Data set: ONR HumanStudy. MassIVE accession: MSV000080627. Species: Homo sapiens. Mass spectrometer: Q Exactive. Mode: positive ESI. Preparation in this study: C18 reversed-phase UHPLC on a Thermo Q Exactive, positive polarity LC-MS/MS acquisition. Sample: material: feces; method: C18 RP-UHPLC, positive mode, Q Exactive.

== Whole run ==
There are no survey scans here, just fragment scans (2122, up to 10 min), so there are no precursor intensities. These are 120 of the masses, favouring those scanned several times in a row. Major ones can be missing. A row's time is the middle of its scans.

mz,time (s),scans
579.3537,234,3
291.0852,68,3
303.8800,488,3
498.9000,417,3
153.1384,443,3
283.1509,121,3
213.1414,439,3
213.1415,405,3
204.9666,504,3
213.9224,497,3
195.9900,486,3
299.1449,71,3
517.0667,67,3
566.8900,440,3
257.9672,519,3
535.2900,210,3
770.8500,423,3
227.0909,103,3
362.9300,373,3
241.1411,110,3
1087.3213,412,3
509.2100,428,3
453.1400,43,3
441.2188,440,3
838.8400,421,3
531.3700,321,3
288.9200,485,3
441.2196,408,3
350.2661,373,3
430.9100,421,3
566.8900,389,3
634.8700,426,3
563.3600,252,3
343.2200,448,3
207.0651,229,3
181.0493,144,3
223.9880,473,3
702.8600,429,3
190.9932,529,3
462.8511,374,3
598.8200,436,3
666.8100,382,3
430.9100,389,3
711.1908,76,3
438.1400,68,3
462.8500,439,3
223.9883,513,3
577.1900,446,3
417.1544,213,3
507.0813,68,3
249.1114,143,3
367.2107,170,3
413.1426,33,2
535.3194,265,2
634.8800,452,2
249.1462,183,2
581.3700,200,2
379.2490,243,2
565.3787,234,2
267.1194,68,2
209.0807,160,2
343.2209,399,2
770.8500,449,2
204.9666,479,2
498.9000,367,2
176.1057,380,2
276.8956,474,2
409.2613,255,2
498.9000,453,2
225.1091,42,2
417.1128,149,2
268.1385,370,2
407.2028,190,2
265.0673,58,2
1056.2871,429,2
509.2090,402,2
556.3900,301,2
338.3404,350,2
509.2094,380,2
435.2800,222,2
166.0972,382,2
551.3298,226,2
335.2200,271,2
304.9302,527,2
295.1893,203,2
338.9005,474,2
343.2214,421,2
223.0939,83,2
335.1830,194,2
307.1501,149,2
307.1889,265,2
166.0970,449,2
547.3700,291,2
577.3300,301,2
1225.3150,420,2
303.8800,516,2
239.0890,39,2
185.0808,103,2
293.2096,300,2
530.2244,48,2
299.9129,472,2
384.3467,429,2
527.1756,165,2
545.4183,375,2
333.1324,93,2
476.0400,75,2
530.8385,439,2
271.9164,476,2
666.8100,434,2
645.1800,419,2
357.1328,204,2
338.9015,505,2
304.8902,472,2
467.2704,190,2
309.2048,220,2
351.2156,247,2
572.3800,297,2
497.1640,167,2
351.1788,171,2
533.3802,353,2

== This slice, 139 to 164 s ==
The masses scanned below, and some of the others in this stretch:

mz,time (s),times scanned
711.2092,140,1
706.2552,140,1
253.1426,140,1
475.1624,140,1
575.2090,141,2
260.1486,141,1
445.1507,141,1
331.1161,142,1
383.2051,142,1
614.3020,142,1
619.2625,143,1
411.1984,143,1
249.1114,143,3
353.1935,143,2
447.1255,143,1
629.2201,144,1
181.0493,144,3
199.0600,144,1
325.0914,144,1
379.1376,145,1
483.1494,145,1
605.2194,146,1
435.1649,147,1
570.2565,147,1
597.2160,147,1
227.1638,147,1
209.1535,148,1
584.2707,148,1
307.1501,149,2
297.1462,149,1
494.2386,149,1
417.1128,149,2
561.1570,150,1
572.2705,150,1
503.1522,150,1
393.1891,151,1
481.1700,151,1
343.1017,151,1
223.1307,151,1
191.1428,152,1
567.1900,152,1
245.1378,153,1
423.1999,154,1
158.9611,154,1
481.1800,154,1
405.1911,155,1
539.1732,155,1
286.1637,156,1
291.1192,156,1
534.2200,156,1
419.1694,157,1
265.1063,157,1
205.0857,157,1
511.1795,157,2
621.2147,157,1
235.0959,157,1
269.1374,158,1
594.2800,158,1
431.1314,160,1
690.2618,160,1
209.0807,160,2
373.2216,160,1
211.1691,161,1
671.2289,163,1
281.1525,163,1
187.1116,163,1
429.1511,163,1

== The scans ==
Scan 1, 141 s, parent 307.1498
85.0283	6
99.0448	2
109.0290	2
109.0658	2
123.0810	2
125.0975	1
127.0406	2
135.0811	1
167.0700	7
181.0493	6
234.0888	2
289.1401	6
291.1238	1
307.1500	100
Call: Likely formula C15H24O5 ([M+Na]+, ion C15H24NaO5+). Estimated probability 0.85.
Peak formulas, by exact mass: 85.0283: C4H5O2+; 99.0448: C5H7O2+; 109.0290: C6H5O2+; 109.0658: C7H9O+; 123.0810: C8H11O+; 135.0811: C9H11O+; 167.0700: C9H11O3+; 181.0493: C9H9O4+; 289.1401: C15H22NaO4+; 307.1500: C15H24NaO5+ (precursor)

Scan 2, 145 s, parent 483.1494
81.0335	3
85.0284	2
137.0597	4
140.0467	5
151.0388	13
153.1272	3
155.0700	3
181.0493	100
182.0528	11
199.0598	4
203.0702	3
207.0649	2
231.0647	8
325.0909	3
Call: Likely formula C22H26O12 ([M+H]+, ion C22H27O12+). Estimated probability 0.99. Likely class: Tannins.
Chance of each structure for C22H26O12 [M+H]+: COc1cc(OC2OC(COC(=O)c3cc(OC)c(O)c(OC)c3)C(O)C(O)C2O)ccc1O 0.13; 4-Hydroxy-2-methoxyphenol 1-O-(6-O-syringoyl)glucoside, COc1cc(O)ccc1OC1OC(COC(=O)c2cc(OC)c(O)c(OC)c2)C(O)C(O)C1O 0.07; not listed 0.80
Peak formulas, by exact mass: 137.0597: C8H9O2+; 151.0388: C8H7O3+; 181.0493: C9H9O4+; 231.0647: C13H11O4+

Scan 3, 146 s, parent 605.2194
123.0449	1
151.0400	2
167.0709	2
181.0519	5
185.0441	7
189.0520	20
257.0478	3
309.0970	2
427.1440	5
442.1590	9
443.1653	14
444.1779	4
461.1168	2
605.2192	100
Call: [M+Na]+ of C28H38O13; a weak lead is Tortoside B (Manglieside E), COc1cc(C2OCC(Cc3cc(OC)c(OC4OC(CO)C(O)C(O)C4O)c(OC)c3)C2CO)cc(OC)c1O or something close to it. Estimated probability 0.51.
Chance of each structure for C28H38O13 [M+Na]+: Tortoside B (Manglieside E), COc1cc(C2OCC(Cc3cc(OC)c(OC4OC(CO)C(O)C(O)C4O)c(OC)c3)C2CO)cc(OC)c1O 0.19; 5,5'-Dimethoxylariciresinol 4-O-glucoside, COc1cc(CC2COC(c3cc(OC)c(OC4OC(CO)C(O)C(O)C4O)c(OC)c3)C2CO)cc(OC)c1O 0.15; COc1cc(C2CC(CO)C(Cc3cc(OC)c(OC4OC(CO)C(O)C(O)C4O)c(OC)c3)O2)cc(OC)c1O 0.07; not listed 0.59
Peak formulas, by exact mass: 123.0449: C7H7O2+; 151.0400: C8H7O3+; 167.0709: C9H11O3+; 185.0441: C8H9O5+; 189.0520: C9H10NaO3+; 309.0970: C15H17O7+; 443.1653: C22H28NaO8+; 605.2192: C28H38NaO13+ (precursor)

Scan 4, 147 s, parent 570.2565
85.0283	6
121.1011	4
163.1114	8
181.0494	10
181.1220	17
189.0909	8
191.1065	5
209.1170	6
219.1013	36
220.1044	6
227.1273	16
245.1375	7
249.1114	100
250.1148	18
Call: Likely formula C27H36O12 ([M+NH4]+, ion C27H40NO12+). Estimated probability 0.95. Likely class: Lignan glycosides.
Peak formulas, by exact mass: 85.0283: C4H5O2+; 121.1011: C9H13+; 163.1114: C11H15O+; 181.0494: C9H9O4+; 181.1220: C11H17O2+; 189.0909: C12H13O2+; 191.1065: C12H15O2+; 209.1170: C12H17O3+; 219.1013: C13H15O3+; 227.1273: C12H19O4+; 245.1375: C12H21O5+; 249.1114: C14H17O4+

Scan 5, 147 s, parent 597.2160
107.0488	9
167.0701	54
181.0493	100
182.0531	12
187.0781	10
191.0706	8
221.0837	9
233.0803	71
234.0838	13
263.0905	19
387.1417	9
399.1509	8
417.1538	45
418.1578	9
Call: [M+H]+ of C28H36O14; a weak lead is COc1cc(C(=O)C2COC(c3cc(OC)c(OC4OC(CO)C(O)C(O)C4O)c(OC)c3)C2CO)cc(OC)c1O or something close to it. Estimated probability 0.51. Likely class: Lignan glycosides.
Peak formulas, by exact mass: 107.0488: C7H7O+; 167.0701: C9H11O3+; 181.0493: C9H9O4+; 191.0706: C11H11O3+; 233.0803: C13H13O4+; 263.0905: C14H15O5+; 387.1417: C21H23O7+; 399.1509: C15H27O12+; 417.1538: C22H25O8+

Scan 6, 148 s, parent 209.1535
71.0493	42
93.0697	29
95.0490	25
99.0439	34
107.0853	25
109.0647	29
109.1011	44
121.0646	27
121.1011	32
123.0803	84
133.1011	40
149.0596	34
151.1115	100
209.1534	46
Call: Likely formula C13H20O2 ([M+H]+, ion C13H21O2+). Estimated probability 0.78.
Chance of each structure for C13H20O2 [M+H]+: CC(=O)C=CC12OC1(C)CCCC2(C)C 0.22; 3,5,5-trimethyl-4-(3-oxobutyl)cyclohex-2-en-1-one, CC(=O)CCC1C(C)=CC(=O)CC1(C)C 0.09; not listed 0.69
Peak formulas, by exact mass: 71.0493: C4H7O+; 93.0697: C7H9+; 95.0490: C6H7O+; 99.0439: C5H7O2+; 107.0853: C8H11+; 109.0647: C7H9O+; 109.1011: C8H13+; 121.0646: C8H9O+; 121.1011: C9H13+; 123.0803: C8H11O+; 133.1011: C10H13+; 151.1115: C10H15O+; 209.1534: C13H21O2+ (precursor)

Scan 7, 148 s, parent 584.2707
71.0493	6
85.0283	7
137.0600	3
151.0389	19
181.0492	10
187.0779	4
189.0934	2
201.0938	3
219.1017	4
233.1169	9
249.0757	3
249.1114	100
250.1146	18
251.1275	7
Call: Likely formula C28H38O12 ([M+NH4]+, ion C28H42NO12+). Estimated probability 0.97.
Chance of each structure for C28H38O12 [M+NH4]+: COc1cc(C2c3c(cc(OC)c(O)c3OC)CC(OC)C2COC2OC(C)C(O)C(O)C2O)cc(OC)c1O (in silico) 0.15; COc1cc(C2c3c(cc(OC)c(O)c3OC)CC(CO)C2COC2OC(C)C(O)C(O)C2O)cc(OC)c1O 0.12; COc1cc(C2c3cc(OC)c(O)c(OC)c3CC(CO)C2COC2OC(C)C(O)C(O)C2O)cc(OC)c1O 0.05; COc1cc(C2c3c(cc(OC)c(O)c3OC)CC(COC3OC(C)C(O)C(O)C3O)C2CO)cc(OC)c1O 0.03; not listed 0.65
Peak formulas, by exact mass: 71.0493: C4H7O+; 85.0283: C4H5O2+; 151.0389: C8H7O3+; 181.0492: C9H9O4+; 219.1017: C13H15O3+; 233.1169: C14H17O3+; 249.1114: C14H17O4+; 251.1275: C14H19O4+

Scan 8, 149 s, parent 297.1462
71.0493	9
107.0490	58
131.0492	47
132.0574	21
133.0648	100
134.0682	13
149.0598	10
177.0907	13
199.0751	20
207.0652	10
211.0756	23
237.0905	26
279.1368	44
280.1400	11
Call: Likely formula C19H20O3 ([M+H]+, ion C19H21O3+). A better scan would help confirm this. Estimated probability 0.70.
Chance of each structure for C19H20O3 [M+H]+: acerogenin C, O=C1CCCCc2ccc(O)c(c2)Oc2ccc(cc2)CC1 0.07; Acerogenin L, O=C1CCCCc2ccc(cc2)Oc2cc(ccc2O)CC1 0.05; not listed 0.88
Peak formulas, by exact mass: 71.0493: C4H7O+; 107.0490: C7H7O+; 131.0492: C9H7O+; 133.0648: C9H9O+; 149.0598: C9H9O2+; 177.0907: C11H13O2+; 199.0751: C13H11O2+; 211.0756: C14H11O2+; 237.0905: C16H13O2+; 279.1368: C19H19O2+

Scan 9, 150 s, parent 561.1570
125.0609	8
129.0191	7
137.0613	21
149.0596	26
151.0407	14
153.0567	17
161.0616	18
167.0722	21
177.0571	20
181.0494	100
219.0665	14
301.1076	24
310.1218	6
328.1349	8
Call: Small ions: 129.0191 C5H5O4+, 125.0609 C7H9O2+.

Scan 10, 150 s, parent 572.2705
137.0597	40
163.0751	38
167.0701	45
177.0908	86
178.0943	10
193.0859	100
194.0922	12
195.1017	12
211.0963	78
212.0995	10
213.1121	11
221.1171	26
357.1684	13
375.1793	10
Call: Likely formula C27H38O12 ([M+NH4]+, ion C27H42NO12+). Estimated probability 0.95.
Peak formulas, by exact mass: 137.0597: C8H9O2+; 163.0751: C10H11O2+; 167.0701: C9H11O3+; 177.0908: C11H13O2+; 193.0859: C11H13O3+; 195.1017: C11H15O3+; 211.0963: C11H15O4+; 213.1121: C11H17O4+; 221.1171: C13H17O3+; 375.1793: C21H27O6+

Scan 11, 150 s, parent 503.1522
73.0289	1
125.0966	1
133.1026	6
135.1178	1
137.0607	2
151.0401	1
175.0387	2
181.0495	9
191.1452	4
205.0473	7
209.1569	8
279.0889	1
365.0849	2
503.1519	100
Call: Tentative composition C23H28NaO11+. Estimated probability 0.59.
Peak formulas, by exact mass: 73.0289: C3H5O2+; 125.0966: C8H13O+; 135.1178: C10H15+; 137.0607: C8H9O2+; 151.0401: C8H7O3+; 175.0387: C10H7O3+; 181.0495: C9H9O4+; 205.0473: C9H10NaO4+; 503.1519: C23H28NaO11+ (precursor)

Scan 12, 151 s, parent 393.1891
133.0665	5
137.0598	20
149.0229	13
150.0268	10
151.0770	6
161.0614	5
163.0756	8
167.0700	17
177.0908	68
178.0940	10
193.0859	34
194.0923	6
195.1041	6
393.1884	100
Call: Likely formula C21H28O7 ([M+H]+, ion C21H29O7+). Estimated probability 0.72.
Peak formulas, by exact mass: 137.0598: C8H9O2+; 149.0229: C8H5O3+; 163.0756: C10H11O2+; 167.0700: C9H11O3+; 177.0908: C11H13O2+; 193.0859: C11H13O3+; 393.1884: C21H29O7+ (precursor)

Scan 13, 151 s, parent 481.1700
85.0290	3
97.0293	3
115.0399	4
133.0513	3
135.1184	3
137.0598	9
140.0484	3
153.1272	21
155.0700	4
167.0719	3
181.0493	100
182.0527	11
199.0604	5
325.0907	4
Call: Tentative composition C23H29O11+. This ion alone may not settle the call. Estimated probability 0.79.
Peak formulas, by exact mass: 137.0598: C8H9O2+; 153.1272: C10H17O+; 155.0700: C8H11O3+; 181.0493: C9H9O4+; 199.0604: C9H11O5+; 325.0907: C15H17O8+

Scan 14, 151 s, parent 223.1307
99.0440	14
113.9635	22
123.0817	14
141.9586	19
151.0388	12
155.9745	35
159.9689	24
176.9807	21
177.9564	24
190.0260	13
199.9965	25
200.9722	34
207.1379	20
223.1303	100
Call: Reads as inorganic or metal-containing ion. A better scan would help confirm this. Estimated probability 0.78.

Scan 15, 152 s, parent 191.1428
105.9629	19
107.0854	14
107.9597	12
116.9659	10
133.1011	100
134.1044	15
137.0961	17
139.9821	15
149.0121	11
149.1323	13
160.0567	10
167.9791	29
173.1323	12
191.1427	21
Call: Elutes with scan 6, and the two masses fit one molecule, C13H20O2, as [M+H]+ there and [M+H-H2O]+ here. So this ion is probably C13H19O+.
Chance of each structure for C13H18O [M+H]+: 4-ethylidene-3a,7a-dimethyl-3,7-dihydro-2H-inden-1-one, CC=C1C=CCC2(C)C(=O)CCC12C 0.15; 4-(2,4,4-trimethylcyclohexa-1,5-dien-1-yl)but-3-en-2-one, CC(=O)C=CC1=C(C)CC(C)(C)C=C1 0.05; 4-(2,6,6-trimethylcyclohexa-2,4-dien-1-yl)but-3-en-2-one, CC(=O)C=CC1C(C)=CC=CC1(C)C 0.05; 4-[(4R)-4-prop-1-en-2-ylcyclohexen-1-yl]but-3-en-2-one, C=C(C)C1CC=C(C=CC(C)=O)CC1 0.03; not listed 0.72
Peak formulas, by exact mass: 107.0854: C8H11+; 133.1011: C10H13+; 137.0961: C9H13O+; 149.1323: C11H17+; 173.1323: C13H17+; 191.1427: C13H19O+ (precursor)

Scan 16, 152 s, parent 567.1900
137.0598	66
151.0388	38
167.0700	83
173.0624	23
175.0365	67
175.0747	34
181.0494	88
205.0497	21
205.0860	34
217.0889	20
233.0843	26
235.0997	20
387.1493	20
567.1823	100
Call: No confident match or formula.

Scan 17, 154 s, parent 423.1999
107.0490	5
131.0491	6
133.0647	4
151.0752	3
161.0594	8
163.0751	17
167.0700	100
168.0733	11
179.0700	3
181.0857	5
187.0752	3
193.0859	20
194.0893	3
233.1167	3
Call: Tentatively 5,5'-Dimethoxysecoisolariciresinol, COc1cc(CC(CO)C(CO)Cc2cc(OC)c(O)c(OC)c2)cc(OC)c1O (C22H30O8, [M+H]+). Estimated probability 0.56. Likely class: Dibenzylbutane lignans.
Chance of each structure for C22H30O8 [M+H]+: 5,5'-Dimethoxysecoisolariciresinol, COc1cc(CC(CO)C(CO)Cc2cc(OC)c(O)c(OC)c2)cc(OC)c1O 0.56; COc1cc(CC(O)C(O)CC(O)CCc2cc(OC)c(O)c(OC)c2)ccc1O 0.04; not listed 0.40
Peak formulas, by exact mass: 107.0490: C7H7O+; 131.0491: C9H7O+; 161.0594: C10H9O2+; 163.0751: C10H11O2+; 167.0700: C9H11O3+; 181.0857: C10H13O3+; 193.0859: C11H13O3+

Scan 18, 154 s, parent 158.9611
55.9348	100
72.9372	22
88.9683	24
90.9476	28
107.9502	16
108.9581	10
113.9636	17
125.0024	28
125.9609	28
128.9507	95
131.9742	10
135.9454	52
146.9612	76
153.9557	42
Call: Reads as inorganic or metal-containing ion. Estimated probability 0.80.

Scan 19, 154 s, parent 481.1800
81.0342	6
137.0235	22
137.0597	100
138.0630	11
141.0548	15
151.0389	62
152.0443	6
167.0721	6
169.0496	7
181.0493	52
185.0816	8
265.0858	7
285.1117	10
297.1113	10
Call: Small ions: 81.0342 C5H5O+.

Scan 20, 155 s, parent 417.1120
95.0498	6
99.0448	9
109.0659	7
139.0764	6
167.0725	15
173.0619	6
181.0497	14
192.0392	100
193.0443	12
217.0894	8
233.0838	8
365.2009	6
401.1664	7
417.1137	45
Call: Small ions: 109.0659 C7H9O+, 99.0448 C5H7O2+, 95.0498 C6H7O+.

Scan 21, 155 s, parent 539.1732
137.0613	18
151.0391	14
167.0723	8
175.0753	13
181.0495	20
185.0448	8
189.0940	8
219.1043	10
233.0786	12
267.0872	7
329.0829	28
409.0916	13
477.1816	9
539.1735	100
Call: [M+Na]+ of C23H32O13; a weak lead is COc1cc(C=CCO)cc(OC)c1OC1OC(COC(=O)CC(C)(O)CC(=O)O)C(O)C(O)C1O or something close to it. A better scan would help confirm this. Estimated probability 0.51.
Chance of each structure for C23H32O13 [M+Na]+: COc1cc(C=CCO)cc(OC)c1OC1OC(COC(=O)CC(C)(O)CC(=O)O)C(O)C(O)C1O 0.26; not listed 0.74
Peak formulas, by exact mass: 151.0391: C8H7O3+; 175.0753: C11H11O2+; 181.0495: C9H9O4+; 185.0448: C8H9O5+; 233.0786: C11H14NaO4+; 267.0872: C13H15O6+; 329.0829: C12H18NaO9+; 539.1735: C23H32NaO13+ (precursor)

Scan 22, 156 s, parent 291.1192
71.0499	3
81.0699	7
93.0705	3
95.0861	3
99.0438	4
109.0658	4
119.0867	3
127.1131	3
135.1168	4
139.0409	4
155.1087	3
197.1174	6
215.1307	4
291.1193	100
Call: The ion is C14H20NaO5+. This ion alone may not settle the call. Estimated probability 0.93.
Peak formulas, by exact mass: 71.0499: C4H7O+; 81.0699: C6H9+; 93.0705: C7H9+; 95.0861: C7H11+; 99.0438: C5H7O2+; 109.0658: C7H9O+; 119.0867: C9H11+; 135.1168: C10H15+; 197.1174: C11H17O3+; 291.1193: C14H20NaO5+ (precursor)

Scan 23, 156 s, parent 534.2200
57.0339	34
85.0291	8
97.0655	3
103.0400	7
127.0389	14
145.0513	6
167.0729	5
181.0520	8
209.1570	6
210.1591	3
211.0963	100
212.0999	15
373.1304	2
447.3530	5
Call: Elutes with scan 21, and together they fit one molecule, C23H32O13, as [M+Na]+ there and [M+NH4]+ here. So this ion is probably C23H36NO13+.
Peak formulas, by exact mass: 57.0339: C3H5O+; 85.0291: C4H5O2+; 103.0400: C4H7O3+; 127.0389: C6H7O3+; 211.0963: C11H15O4+

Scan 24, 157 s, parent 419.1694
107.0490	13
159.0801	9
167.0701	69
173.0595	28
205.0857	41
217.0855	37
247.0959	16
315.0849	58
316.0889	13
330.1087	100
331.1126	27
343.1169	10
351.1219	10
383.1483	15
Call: Tentatively syringaresinol, COc1cc(C2OCC3C(c4cc(OC)c(O)c(OC)c4)OCC23)cc(OC)c1O (C22H26O8, [M+H]+). Estimated probability 0.67.
Chance of each structure for C22H26O8 [M+H]+: syringaresinol, COc1cc(C2OCC3C(c4cc(OC)c(O)c(OC)c4)OCC23)cc(OC)c1O 0.67; not listed 0.33
Peak formulas, by exact mass: 107.0490: C7H7O+; 159.0801: C11H11O+; 167.0701: C9H11O3+; 173.0595: C11H9O2+; 205.0857: C12H13O3+; 217.0855: C13H13O3+; 247.0959: C14H15O4+; 315.0849: C17H15O6+; 343.1169: C19H19O6+; 351.1219: C21H19O5+; 383.1483: C22H23O6+

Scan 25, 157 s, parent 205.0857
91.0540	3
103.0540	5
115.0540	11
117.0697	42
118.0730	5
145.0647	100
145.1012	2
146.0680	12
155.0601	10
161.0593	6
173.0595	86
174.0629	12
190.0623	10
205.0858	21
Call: Likely formula C12H12O3 ([M+H]+, ion C12H13O3+). Estimated probability 0.78. Likely class: Naphthalenes.
Peak formulas, by exact mass: 103.0540: C8H7+; 115.0540: C9H7+; 117.0697: C9H9+; 145.0647: C10H9O+; 161.0593: C10H9O2+; 173.0595: C11H9O2+; 205.0858: C12H13O3+ (precursor)

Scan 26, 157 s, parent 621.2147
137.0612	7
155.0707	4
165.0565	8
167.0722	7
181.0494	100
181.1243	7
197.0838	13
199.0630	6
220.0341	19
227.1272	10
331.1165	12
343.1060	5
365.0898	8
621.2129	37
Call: Likely formula C28H38O14 ([M+Na]+, ion C28H38NaO14+). A better scan would help confirm this. Estimated probability 0.90.
Peak formulas, by exact mass: 155.0707: C8H11O3+; 181.0494: C9H9O4+; 227.1272: C12H19O4+; 365.0898: C10H21O14+; 621.2129: C28H38NaO14+ (precursor)

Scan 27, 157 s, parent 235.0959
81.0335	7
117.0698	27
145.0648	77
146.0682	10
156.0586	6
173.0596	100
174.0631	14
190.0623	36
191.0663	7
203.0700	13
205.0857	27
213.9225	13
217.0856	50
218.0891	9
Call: The ion is C13H15O4+. Estimated probability 1.00.
Peak formulas, by exact mass: 81.0335: C5H5O+; 117.0698: C9H9+; 145.0648: C10H9O+; 173.0596: C11H9O2+; 203.0700: C12H11O3+; 205.0857: C12H13O3+; 217.0856: C13H13O3+

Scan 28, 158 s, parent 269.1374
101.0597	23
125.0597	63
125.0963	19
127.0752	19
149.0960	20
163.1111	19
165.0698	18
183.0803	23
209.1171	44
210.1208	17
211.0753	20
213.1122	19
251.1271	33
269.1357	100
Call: Likely formula C14H20O5 ([M+H]+, ion C14H21O5+). Estimated probability 0.81.
Peak formulas, by exact mass: 101.0597: C5H9O2+; 125.0597: C7H9O2+; 125.0963: C8H13O+; 127.0752: C7H11O2+; 149.0960: C10H13O+; 163.1111: C11H15O+; 165.0698: C13H9+; 183.0803: C13H11O+; 209.1171: C12H17O3+; 213.1122: C11H17O4+; 251.1271: C14H19O4+; 269.1357: C14H21O5+ (precursor)

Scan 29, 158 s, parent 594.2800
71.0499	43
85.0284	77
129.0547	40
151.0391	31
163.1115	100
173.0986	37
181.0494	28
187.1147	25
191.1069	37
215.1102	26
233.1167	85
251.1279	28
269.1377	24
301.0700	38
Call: Likely formula C26H40O14 ([M+NH4]+, ion C26H44NO14+). Estimated probability 0.96.
Peak formulas, by exact mass: 71.0499: C4H7O+; 85.0284: C4H5O2+; 129.0547: C6H9O3+; 151.0391: C8H7O3+; 163.1115: C11H15O+; 181.0494: C9H9O4+; 191.1069: C12H15O2+; 233.1167: C14H17O3+; 251.1279: C14H19O4+; 269.1377: C14H21O5+; 301.0700: C16H13O6+

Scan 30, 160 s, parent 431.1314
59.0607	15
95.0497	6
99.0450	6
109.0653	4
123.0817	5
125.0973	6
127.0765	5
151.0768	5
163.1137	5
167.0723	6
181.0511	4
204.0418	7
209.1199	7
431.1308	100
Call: Small ions: 127.0765 C7H11O2+, 99.0450 C5H7O2+, 59.0607 C2H7N2+.

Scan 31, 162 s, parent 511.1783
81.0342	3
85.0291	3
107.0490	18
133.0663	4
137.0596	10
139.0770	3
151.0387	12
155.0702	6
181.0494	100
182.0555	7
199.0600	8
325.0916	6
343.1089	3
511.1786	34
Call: Likely formula C24H30O12 ([M+H]+, ion C24H31O12+). Estimated probability 0.91. Likely class: Tannins.
Peak formulas, by exact mass: 107.0490: C7H7O+; 137.0596: C8H9O2+; 151.0387: C8H7O3+; 155.0702: C8H11O3+; 181.0494: C9H9O4+; 199.0600: C9H11O5+; 325.0916: C15H17O8+; 511.1786: C24H31O12+ (precursor)

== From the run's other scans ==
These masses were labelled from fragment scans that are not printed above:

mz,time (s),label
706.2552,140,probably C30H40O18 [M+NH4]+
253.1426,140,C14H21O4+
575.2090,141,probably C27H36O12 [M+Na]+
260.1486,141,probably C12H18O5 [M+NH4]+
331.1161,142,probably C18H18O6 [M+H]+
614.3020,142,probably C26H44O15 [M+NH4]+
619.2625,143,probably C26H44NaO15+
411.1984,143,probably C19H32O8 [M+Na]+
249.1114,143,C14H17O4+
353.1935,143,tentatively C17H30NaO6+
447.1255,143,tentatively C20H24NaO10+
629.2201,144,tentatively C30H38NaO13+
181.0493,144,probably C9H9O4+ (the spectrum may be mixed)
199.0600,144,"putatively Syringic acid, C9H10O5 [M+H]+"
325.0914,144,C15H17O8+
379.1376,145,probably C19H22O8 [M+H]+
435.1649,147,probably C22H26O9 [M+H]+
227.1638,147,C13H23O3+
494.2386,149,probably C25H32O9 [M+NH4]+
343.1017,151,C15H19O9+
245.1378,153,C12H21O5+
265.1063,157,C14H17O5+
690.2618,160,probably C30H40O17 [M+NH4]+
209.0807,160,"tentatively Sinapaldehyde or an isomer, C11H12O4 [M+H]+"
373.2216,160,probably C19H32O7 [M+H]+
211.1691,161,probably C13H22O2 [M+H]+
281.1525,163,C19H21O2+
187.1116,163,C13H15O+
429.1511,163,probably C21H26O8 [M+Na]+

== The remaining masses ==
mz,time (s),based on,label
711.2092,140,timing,probably [M+Na]+ of the molecule that gives 706.2552 (C30H40O18)
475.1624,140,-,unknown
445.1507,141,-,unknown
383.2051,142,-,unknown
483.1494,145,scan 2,probably C22H26O12 [M+H]+
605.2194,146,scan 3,"tentatively Tortoside B (Manglieside E) or an isomer, C28H38O13 [M+Na]+"
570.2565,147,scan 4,probably C27H36O12 [M+NH4]+
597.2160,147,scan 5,"tentatively COc1cc(C(=O)C2COC(c3cc(OC)c(OC4OC(CO)C(O)C(O)C4O)c(OC)c3)C2CO)cc(OC)c1O or an isomer, C28H36O14 [M+H]+"
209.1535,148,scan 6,probably C13H20O2 [M+H]+
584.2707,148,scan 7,probably C28H38O12 [M+NH4]+
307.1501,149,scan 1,probably C15H24O5 [M+Na]+
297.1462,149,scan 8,probably C19H20O3 [M+H]+
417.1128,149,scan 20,unknown
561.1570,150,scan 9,unknown
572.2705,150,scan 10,probably C27H38O12 [M+NH4]+
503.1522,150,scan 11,tentatively C23H28NaO11+
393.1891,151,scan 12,probably C21H28O7 [M+H]+
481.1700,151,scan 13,tentatively C23H29O11+
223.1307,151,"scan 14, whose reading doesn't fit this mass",unknown
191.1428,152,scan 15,C13H19O+
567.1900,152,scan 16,unknown
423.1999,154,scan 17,"tentatively 5,5'-Dimethoxysecoisolariciresinol, C22H30O8 [M+H]+"
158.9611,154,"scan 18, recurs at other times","probably an inorganic or metal-containing ion (perhaps background, or a peak's tail)"
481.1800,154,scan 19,unknown
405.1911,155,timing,"probably [M+H-H2O]+ of the molecule that gives 423.1999 (tentatively 5,5'-Dimethoxysecoisolariciresinol)"
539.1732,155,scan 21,"tentatively COc1cc(C=CCO)cc(OC)c1OC1OC(COC(=O)CC(C)(O)CC(=O)O)C(O)C(O)C1O or an isomer, C23H32O13 [M+Na]+"
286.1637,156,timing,probably [M+NH4]+ of the molecule that gives 269.1374 (C14H20O5)
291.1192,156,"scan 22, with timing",probably [M+Na]+ of the molecule that gives 269.1374 (C14H20O5)
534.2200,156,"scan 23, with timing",probably [M+NH4]+ of the molecule that gives 539.1732 (C23H32O13)
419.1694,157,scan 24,"tentatively syringaresinol, C22H26O8 [M+H]+"
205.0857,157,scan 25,probably C12H12O3 [M+H]+
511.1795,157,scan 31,probably C24H30O12 [M+H]+
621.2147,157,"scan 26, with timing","probably C28H38O14 [M+Na]+, though it may just be [M+2Na-H]+ of the molecule that gives 594.2800 (C26H40O14)"
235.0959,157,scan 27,C13H15O4+
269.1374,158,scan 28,probably C14H20O5 [M+H]+
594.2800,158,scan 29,probably C26H40O14 [M+NH4]+
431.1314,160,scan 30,unknown
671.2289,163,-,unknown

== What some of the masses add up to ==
- At 140 s, 2 masses probably come from one molecule, C30H40O18: 706.2552 [M+NH4]+ and 711.2092 [M+Na]+.
- At 154 s, 2 masses probably come from one molecule, tentatively 5,5'-Dimethoxysecoisolariciresinol (C22H30O8): 423.1999 [M+H]+ and 405.1911 [M+H-H2O]+.
- At 155 s, 2 masses probably come from one molecule, tentatively COc1cc(C=CCO)cc(OC)c1OC1OC(COC(=O)CC(C)(O)CC(=O)O)C(O)C(O)C1O or an isomer (C23H32O13): 539.1732 [M+Na]+ and 534.2200 [M+NH4]+.
- At 158 s, 3 masses probably come from one molecule, C14H20O5: 269.1374 [M+H]+, 291.1192 [M+Na]+ and 286.1637 [M+NH4]+.